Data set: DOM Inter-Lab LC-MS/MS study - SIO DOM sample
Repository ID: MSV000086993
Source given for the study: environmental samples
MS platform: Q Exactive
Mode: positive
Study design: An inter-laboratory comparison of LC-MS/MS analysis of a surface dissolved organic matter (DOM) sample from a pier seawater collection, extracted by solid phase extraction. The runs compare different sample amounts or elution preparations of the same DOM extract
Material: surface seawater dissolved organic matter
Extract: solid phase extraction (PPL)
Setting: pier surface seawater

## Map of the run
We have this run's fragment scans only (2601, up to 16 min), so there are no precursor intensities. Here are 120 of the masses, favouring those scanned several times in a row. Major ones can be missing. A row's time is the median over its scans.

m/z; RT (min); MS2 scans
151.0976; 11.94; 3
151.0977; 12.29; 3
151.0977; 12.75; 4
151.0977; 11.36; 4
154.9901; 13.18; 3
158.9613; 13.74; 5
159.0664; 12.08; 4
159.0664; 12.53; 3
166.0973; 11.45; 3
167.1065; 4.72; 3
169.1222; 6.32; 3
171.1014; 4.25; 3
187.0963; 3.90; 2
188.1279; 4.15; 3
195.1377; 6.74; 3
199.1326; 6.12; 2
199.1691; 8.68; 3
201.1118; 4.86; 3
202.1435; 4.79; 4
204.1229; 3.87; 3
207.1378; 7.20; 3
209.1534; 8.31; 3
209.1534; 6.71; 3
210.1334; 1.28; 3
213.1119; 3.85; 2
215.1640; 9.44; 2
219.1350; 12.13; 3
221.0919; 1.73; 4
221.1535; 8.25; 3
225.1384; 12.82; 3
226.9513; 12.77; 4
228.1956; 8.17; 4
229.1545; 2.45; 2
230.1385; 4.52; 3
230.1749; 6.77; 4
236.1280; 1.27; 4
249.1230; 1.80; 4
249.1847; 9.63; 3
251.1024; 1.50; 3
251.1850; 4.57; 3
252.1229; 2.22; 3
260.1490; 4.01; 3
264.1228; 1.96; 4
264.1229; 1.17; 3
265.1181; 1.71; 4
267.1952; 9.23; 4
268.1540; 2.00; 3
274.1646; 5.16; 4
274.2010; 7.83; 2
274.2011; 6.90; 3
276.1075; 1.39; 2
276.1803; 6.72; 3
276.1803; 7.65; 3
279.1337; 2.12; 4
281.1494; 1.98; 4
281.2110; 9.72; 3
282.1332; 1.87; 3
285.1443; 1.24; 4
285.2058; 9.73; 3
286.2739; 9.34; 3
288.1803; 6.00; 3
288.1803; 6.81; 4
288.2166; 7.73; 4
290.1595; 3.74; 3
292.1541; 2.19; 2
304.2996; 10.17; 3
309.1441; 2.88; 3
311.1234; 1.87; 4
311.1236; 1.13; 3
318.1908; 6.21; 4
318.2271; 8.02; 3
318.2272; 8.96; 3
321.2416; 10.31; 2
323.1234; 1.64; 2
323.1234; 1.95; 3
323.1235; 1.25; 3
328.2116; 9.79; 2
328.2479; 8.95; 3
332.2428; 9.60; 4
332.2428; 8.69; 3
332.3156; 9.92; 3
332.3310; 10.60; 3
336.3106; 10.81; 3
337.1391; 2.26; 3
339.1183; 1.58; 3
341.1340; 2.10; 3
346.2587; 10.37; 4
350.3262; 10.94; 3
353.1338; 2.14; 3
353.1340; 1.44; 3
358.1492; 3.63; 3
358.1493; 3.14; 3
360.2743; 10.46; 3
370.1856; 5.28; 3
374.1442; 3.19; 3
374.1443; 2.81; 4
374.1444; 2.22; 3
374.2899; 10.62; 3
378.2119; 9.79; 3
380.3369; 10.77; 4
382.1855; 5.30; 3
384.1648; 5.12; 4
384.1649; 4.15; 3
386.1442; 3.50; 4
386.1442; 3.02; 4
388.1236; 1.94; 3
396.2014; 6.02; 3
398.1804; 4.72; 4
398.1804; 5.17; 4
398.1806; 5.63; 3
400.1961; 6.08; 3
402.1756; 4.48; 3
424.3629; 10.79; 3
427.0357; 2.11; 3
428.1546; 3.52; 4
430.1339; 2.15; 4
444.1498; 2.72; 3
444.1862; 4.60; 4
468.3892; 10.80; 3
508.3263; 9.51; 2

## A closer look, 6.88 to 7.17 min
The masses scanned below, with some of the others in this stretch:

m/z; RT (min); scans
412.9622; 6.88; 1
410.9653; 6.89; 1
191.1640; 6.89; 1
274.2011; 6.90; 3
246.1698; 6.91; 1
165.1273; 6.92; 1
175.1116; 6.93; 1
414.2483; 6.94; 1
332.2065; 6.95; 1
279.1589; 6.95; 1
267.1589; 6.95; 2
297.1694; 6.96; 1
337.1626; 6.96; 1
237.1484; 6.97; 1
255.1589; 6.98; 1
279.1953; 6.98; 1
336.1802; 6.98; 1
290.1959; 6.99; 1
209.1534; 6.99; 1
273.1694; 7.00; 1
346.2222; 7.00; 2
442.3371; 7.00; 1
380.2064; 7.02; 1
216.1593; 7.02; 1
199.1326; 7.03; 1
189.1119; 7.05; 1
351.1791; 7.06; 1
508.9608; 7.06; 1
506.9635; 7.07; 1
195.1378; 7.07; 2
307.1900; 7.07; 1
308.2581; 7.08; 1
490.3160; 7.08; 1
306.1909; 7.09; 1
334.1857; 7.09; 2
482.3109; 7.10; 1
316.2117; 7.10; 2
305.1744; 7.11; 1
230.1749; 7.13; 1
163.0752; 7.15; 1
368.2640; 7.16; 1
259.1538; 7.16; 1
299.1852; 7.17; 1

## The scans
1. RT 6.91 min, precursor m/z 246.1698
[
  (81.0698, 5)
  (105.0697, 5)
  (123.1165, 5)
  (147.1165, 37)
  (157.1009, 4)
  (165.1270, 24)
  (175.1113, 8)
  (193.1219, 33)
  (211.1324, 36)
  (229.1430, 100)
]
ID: Losses from the precursor: NH3 to 229.1430, H2O + NH3 to 211.1324. Likely the lipid FA 12:2;O2 (C12H20O4, [M+NH4]+).

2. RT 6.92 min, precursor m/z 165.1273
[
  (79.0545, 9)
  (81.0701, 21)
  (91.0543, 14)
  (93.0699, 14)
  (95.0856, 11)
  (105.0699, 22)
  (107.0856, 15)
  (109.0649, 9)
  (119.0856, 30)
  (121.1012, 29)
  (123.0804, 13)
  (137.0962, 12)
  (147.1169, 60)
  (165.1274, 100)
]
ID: The ion is C11H17O+. Class: Organooxygen compounds.

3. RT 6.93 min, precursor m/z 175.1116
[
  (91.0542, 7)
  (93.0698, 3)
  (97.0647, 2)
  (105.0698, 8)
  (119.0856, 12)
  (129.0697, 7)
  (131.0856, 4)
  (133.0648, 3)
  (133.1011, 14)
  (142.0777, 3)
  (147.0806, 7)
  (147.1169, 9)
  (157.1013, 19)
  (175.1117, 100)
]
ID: The ion is C12H15O+. May be an in-source fragment.

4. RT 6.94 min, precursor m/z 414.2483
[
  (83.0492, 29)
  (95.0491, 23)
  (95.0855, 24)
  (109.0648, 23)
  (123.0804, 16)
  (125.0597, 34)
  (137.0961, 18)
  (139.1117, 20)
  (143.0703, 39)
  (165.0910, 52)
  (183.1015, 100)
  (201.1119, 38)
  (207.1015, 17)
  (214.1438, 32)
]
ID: The ion is C21H36NO7+.

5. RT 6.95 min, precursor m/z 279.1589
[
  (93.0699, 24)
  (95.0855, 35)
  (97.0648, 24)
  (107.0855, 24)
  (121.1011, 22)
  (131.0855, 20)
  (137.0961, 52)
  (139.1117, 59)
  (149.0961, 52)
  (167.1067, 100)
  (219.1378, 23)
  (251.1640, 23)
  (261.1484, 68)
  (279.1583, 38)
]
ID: The ion is C16H23O4+.

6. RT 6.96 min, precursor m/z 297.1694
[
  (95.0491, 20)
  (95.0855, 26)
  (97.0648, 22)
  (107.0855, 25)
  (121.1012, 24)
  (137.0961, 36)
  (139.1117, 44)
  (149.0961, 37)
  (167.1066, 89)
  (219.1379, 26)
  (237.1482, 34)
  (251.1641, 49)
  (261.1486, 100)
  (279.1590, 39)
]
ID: The ion is C16H25O5+.

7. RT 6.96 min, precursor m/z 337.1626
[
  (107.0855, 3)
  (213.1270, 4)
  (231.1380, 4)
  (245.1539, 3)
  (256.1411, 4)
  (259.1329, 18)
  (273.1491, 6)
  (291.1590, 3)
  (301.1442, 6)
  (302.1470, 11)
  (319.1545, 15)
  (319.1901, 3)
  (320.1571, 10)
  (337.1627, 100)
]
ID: Ion C18H25O6+, likely [M+H]+ of C18H24O6; structure open.

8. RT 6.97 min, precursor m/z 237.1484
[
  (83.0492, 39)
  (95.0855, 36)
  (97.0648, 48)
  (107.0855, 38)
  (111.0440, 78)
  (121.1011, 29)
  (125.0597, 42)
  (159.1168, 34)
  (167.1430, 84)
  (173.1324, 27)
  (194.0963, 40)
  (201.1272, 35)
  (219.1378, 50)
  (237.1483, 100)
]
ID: The ion is C14H21O3+.

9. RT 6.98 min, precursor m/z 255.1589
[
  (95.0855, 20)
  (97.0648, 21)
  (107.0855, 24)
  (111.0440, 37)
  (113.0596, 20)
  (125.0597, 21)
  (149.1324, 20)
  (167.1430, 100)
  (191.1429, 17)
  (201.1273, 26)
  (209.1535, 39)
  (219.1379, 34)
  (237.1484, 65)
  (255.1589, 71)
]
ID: The ion is C14H23O4+.

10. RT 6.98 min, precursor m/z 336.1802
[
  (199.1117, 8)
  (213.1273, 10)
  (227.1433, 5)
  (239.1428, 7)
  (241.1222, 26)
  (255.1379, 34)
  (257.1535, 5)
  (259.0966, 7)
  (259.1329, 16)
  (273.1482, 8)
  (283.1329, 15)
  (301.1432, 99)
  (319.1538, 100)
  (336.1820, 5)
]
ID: The ion is C18H26NO5+.

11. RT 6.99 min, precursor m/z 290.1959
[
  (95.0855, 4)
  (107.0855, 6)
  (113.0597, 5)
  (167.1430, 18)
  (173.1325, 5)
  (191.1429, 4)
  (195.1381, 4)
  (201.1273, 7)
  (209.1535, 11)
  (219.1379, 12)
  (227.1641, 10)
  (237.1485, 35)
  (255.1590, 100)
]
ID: Ion C14H28NO5+, likely [M+NH4]+ of C14H24O5; structure open.
Chance of each structure for C14H24O5 [M+NH4]+:
  3-oxotetradecanedioic acid, O=C(O)CCCCCCCCCCC(=O)CC(=O)O 12%
  O=C(O)CCCCCCCCCC(=O)CCC(=O)O (in silico) 5%
  not listed 83%

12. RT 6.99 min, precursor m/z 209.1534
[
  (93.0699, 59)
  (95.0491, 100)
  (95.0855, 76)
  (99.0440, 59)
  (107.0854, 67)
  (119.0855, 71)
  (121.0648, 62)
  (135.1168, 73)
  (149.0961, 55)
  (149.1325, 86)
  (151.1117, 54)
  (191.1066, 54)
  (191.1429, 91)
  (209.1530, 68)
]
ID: The ion is C13H21O2+.

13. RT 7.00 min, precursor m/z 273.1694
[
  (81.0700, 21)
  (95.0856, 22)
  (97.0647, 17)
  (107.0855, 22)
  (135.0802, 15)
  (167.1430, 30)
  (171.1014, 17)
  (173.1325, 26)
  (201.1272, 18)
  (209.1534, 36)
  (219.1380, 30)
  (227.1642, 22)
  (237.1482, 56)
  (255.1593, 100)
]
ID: Ion C14H25O5+, likely [M+H]+ of C14H24O5; structure open.
Chance of each structure for C14H24O5 [M+H]+:
  3-oxotetradecanedioic acid, O=C(O)CCCCCCCCCCC(=O)CC(=O)O 20%
  not listed 80%

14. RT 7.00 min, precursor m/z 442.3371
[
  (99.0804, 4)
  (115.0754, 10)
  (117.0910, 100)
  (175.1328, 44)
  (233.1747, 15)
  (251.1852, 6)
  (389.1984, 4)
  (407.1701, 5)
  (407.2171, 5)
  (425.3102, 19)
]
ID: Losses from the precursor: NH3 to 425.3102. Likely PPG (7), CC(O)COC(C)COC(C)COC(C)COC(C)COC(C)COC(C)CO (C21H44O8, [M+NH4]+). Class: Organooxygen compounds.
Chance of each structure for C21H44O8 [M+NH4]+:
  PPG (7), CC(O)COC(C)COC(C)COC(C)COC(C)COC(C)COC(C)CO 74%
  CC(O)COCC(C)OCC(C)OCC(C)OCC(C)OCC(C)OCC(C)O 4%
  not listed 22%

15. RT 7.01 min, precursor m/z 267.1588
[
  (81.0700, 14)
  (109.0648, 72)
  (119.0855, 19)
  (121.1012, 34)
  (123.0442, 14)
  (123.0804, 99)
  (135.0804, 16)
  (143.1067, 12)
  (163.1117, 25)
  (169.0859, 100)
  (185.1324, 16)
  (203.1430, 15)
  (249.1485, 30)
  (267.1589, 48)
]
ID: The ion is C15H23O4+.

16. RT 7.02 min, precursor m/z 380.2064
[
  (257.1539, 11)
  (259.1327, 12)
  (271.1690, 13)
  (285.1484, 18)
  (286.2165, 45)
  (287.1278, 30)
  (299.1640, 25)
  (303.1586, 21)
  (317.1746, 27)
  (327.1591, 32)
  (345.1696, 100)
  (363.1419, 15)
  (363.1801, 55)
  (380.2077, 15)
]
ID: The ion is C20H30NO6+.

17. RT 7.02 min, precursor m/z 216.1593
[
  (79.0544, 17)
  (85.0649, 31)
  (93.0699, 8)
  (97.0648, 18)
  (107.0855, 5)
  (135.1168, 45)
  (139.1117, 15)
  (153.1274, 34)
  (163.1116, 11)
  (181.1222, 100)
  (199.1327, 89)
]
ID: Level 3: related to the [M+NH4]+ ion of gamma-Octanolactone, CCCCC1CCC(=O)O1, with +C3H4O (+56.0262 Da). Likely C11H18O3, observed as [M+NH4]+. The link is tentative.

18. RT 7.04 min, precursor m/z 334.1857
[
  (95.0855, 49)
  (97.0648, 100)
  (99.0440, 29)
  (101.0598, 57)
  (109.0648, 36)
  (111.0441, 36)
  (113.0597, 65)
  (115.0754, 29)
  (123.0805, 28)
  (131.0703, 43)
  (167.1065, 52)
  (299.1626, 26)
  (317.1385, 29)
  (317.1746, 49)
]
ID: Ion formula probably C15H28NO7+.

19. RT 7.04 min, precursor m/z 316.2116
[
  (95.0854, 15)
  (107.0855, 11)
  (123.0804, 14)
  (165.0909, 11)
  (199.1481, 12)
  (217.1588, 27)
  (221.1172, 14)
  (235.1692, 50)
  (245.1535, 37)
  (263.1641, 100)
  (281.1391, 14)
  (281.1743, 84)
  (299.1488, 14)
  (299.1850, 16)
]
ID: Losses from the precursor: NH3 to 299.1850, H2O + NH3 to 281.1743. Ion C16H30NO5+, likely [M+NH4]+ of C16H26O5; structure open. A better scan would help confirm this.

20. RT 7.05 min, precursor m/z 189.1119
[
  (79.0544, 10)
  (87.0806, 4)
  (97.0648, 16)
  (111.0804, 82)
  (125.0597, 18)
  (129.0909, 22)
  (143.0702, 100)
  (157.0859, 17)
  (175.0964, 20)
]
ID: Ion C9H17O4+, likely [M+H]+ of C9H16O4; structure open.

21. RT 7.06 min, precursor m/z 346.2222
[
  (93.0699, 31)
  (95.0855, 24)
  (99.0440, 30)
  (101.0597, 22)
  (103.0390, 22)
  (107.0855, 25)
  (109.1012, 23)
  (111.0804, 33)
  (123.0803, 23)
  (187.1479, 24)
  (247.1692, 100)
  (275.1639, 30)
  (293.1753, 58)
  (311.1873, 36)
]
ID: Ion C17H32NO6+, likely [M+NH4]+ of C17H28O6; structure open.

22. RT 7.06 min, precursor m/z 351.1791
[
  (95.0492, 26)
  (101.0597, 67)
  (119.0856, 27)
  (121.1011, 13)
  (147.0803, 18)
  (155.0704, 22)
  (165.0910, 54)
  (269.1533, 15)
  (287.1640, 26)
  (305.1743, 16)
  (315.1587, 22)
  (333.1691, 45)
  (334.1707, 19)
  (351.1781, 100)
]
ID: Losses from the precursor: H2O to 333.1691, 2 H2O to 315.1587, CH2O2 to 305.1743, CH2O2 + H2O to 287.1640. Ion C19H27O6+, likely [M+H]+ of C19H26O6; structure open.

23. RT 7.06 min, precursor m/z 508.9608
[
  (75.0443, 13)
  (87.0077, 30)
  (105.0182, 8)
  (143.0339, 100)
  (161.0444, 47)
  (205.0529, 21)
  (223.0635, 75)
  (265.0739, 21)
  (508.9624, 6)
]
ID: Low-mass fragments fit 161.0444 C6H9O5+, 143.0339 C6H7O4+, 105.0182 C3H5O4+, 87.0077 C3H3O3+, 75.0443 C3H7O2+. No confident formula. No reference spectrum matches.

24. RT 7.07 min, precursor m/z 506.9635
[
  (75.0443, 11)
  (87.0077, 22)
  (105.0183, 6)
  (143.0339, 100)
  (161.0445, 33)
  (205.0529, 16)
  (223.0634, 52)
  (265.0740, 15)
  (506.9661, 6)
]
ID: Low-mass fragments fit 161.0445 C6H9O5+, 143.0339 C6H7O4+, 105.0183 C3H5O4+, 87.0077 C3H3O3+, 75.0443 C3H7O2+. No confident formula. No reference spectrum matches.

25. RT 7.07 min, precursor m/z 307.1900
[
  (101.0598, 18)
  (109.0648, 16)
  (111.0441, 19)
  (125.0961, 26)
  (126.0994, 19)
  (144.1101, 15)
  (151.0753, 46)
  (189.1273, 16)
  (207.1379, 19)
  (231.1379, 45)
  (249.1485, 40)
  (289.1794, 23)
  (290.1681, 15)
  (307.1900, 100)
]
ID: The ion is C18H27O4+.

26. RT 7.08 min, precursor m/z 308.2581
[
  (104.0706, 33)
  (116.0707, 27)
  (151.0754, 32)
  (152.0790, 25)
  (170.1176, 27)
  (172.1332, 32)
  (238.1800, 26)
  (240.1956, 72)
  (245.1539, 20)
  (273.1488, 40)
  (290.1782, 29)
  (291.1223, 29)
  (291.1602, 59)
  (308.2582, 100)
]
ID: Losses from the precursor: C5H8 to 240.1956. Ion formula probably C19H34NO2+.

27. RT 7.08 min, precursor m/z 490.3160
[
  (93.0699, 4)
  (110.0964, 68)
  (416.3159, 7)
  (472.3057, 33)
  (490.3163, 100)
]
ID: The ion is C28H44NO6+.

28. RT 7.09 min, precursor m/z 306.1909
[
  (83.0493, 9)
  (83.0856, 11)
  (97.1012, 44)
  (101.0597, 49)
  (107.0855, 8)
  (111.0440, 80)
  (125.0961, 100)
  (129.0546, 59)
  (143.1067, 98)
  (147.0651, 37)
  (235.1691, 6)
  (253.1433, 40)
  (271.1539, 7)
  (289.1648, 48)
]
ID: Losses from the precursor: NH3 to 289.1648. Tentatively Mono(2-ethyl-5-carboxypentyl) adipate, CCC(CCCC(=O)O)COC(=O)CCCCC(=O)O or a related isomer (C14H24O6, [M+NH4]+).
Chance of each structure for C14H24O6 [M+NH4]+:
  Mono(2-ethyl-5-carboxypentyl) adipate, CCC(CCCC(=O)O)COC(=O)CCCCC(=O)O 11%
  2-hydroxy-2-(4-hydroxyheptyl)-1,3-dioxonane-4,9-dione, CCCC(O)CCCC1(O)OC(=O)CCCCC(=O)O1 4%
  not listed 85%

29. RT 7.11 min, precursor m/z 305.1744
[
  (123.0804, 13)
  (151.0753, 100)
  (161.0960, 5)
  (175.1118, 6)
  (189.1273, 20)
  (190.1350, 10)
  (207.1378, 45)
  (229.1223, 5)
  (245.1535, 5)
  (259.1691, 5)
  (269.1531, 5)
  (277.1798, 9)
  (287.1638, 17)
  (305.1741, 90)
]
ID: The ion is C18H25O4+.

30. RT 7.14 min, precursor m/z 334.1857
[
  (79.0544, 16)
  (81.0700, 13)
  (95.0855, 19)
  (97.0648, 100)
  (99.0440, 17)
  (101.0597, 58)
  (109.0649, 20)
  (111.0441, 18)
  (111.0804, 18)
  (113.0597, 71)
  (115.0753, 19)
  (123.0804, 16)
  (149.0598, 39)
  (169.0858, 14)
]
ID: Ion C15H28NO7+, likely [M+NH4]+ of C15H24O7; structure open.
Chance of each structure for C15H24O7 [M+NH4]+:
  CC1(C)OCC(C2OC(C)(C)OC2C2OC(C)(C)OC2=O)O1 11%
  not listed 89%

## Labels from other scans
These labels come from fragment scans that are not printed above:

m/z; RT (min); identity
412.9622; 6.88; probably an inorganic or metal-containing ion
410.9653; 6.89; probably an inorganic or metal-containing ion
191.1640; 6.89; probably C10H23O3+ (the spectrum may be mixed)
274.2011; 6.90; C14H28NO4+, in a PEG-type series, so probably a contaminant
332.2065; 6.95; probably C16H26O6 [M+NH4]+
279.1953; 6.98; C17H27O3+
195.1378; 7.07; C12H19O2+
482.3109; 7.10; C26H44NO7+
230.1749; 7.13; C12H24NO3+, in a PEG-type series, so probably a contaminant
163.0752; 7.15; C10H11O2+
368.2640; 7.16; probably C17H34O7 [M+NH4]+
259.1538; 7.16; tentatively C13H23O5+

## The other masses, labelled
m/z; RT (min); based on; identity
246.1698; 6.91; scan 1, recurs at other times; likely FA 12:2;O2, C12H20O4 [M+NH4]+ (perhaps background, or a peak's tail)
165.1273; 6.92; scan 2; C11H17O+
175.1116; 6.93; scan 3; C12H15O+
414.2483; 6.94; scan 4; C21H36NO7+
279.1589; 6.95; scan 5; C16H23O4+
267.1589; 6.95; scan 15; C15H23O4+
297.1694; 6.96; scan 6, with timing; probably [M+H-H2O]+ of the molecule that gives 332.2065 (C16H26O6)
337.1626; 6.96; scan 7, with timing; probably C18H24O6 [M+H]+, though it may just be [M+Na]+ of the molecule that gives 332.2065 (C16H26O6)
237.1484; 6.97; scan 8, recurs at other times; C14H21O3+ (perhaps background, or a peak's tail)
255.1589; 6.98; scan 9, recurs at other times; C14H23O4+ (perhaps background, or a peak's tail)
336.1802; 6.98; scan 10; C18H26NO5+
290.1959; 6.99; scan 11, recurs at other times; probably C14H24O5 [M+NH4]+ (perhaps background, or a peak's tail)
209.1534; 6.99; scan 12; C13H21O2+
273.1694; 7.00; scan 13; probably C14H24O5 [M+H]+
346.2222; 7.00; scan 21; probably C17H28O6 [M+NH4]+
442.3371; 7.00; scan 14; likely PPG (7), C21H44O8 [M+NH4]+, usually a lab contaminant
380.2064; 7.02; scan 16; C20H30NO6+
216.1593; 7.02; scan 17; probably C11H18O3 [M+NH4]+
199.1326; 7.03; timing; probably [M+H]+ of the molecule that gives 216.1593 (C11H18O3)
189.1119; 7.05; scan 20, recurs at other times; probably C9H16O4 [M+H]+ (perhaps background, or a peak's tail)
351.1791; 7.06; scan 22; probably C19H26O6 [M+H]+
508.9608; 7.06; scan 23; unlabelled
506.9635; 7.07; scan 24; unlabelled
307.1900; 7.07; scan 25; C18H27O4+
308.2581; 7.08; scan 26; tentatively C19H34NO2+
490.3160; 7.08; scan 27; C28H44NO6+
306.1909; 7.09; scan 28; tentatively Mono(2-ethyl-5-carboxypentyl) adipate or an isomer, C14H24O6 [M+NH4]+, usually a lab contaminant
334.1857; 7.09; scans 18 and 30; probably C15H24O7 [M+NH4]+
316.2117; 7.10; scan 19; probably C16H26O5 [M+NH4]+
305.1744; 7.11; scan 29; C18H25O4+
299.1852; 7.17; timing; probably [M+H]+ of the molecule that gives 316.2117 (C16H26O5)

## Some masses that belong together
- At 6.95 min, 2 masses probably come from one molecule, C16H26O6: 332.2065 [M+NH4]+ and 297.1694 [M+H-H2O]+.
- At 7.02 min, 2 masses probably come from one molecule, C11H18O3: 216.1593 [M+NH4]+ and 199.1326 [M+H]+.
- At 7.10 min, 2 masses probably come from one molecule, C16H26O5: 316.2117 [M+NH4]+ and 299.1852 [M+H]+.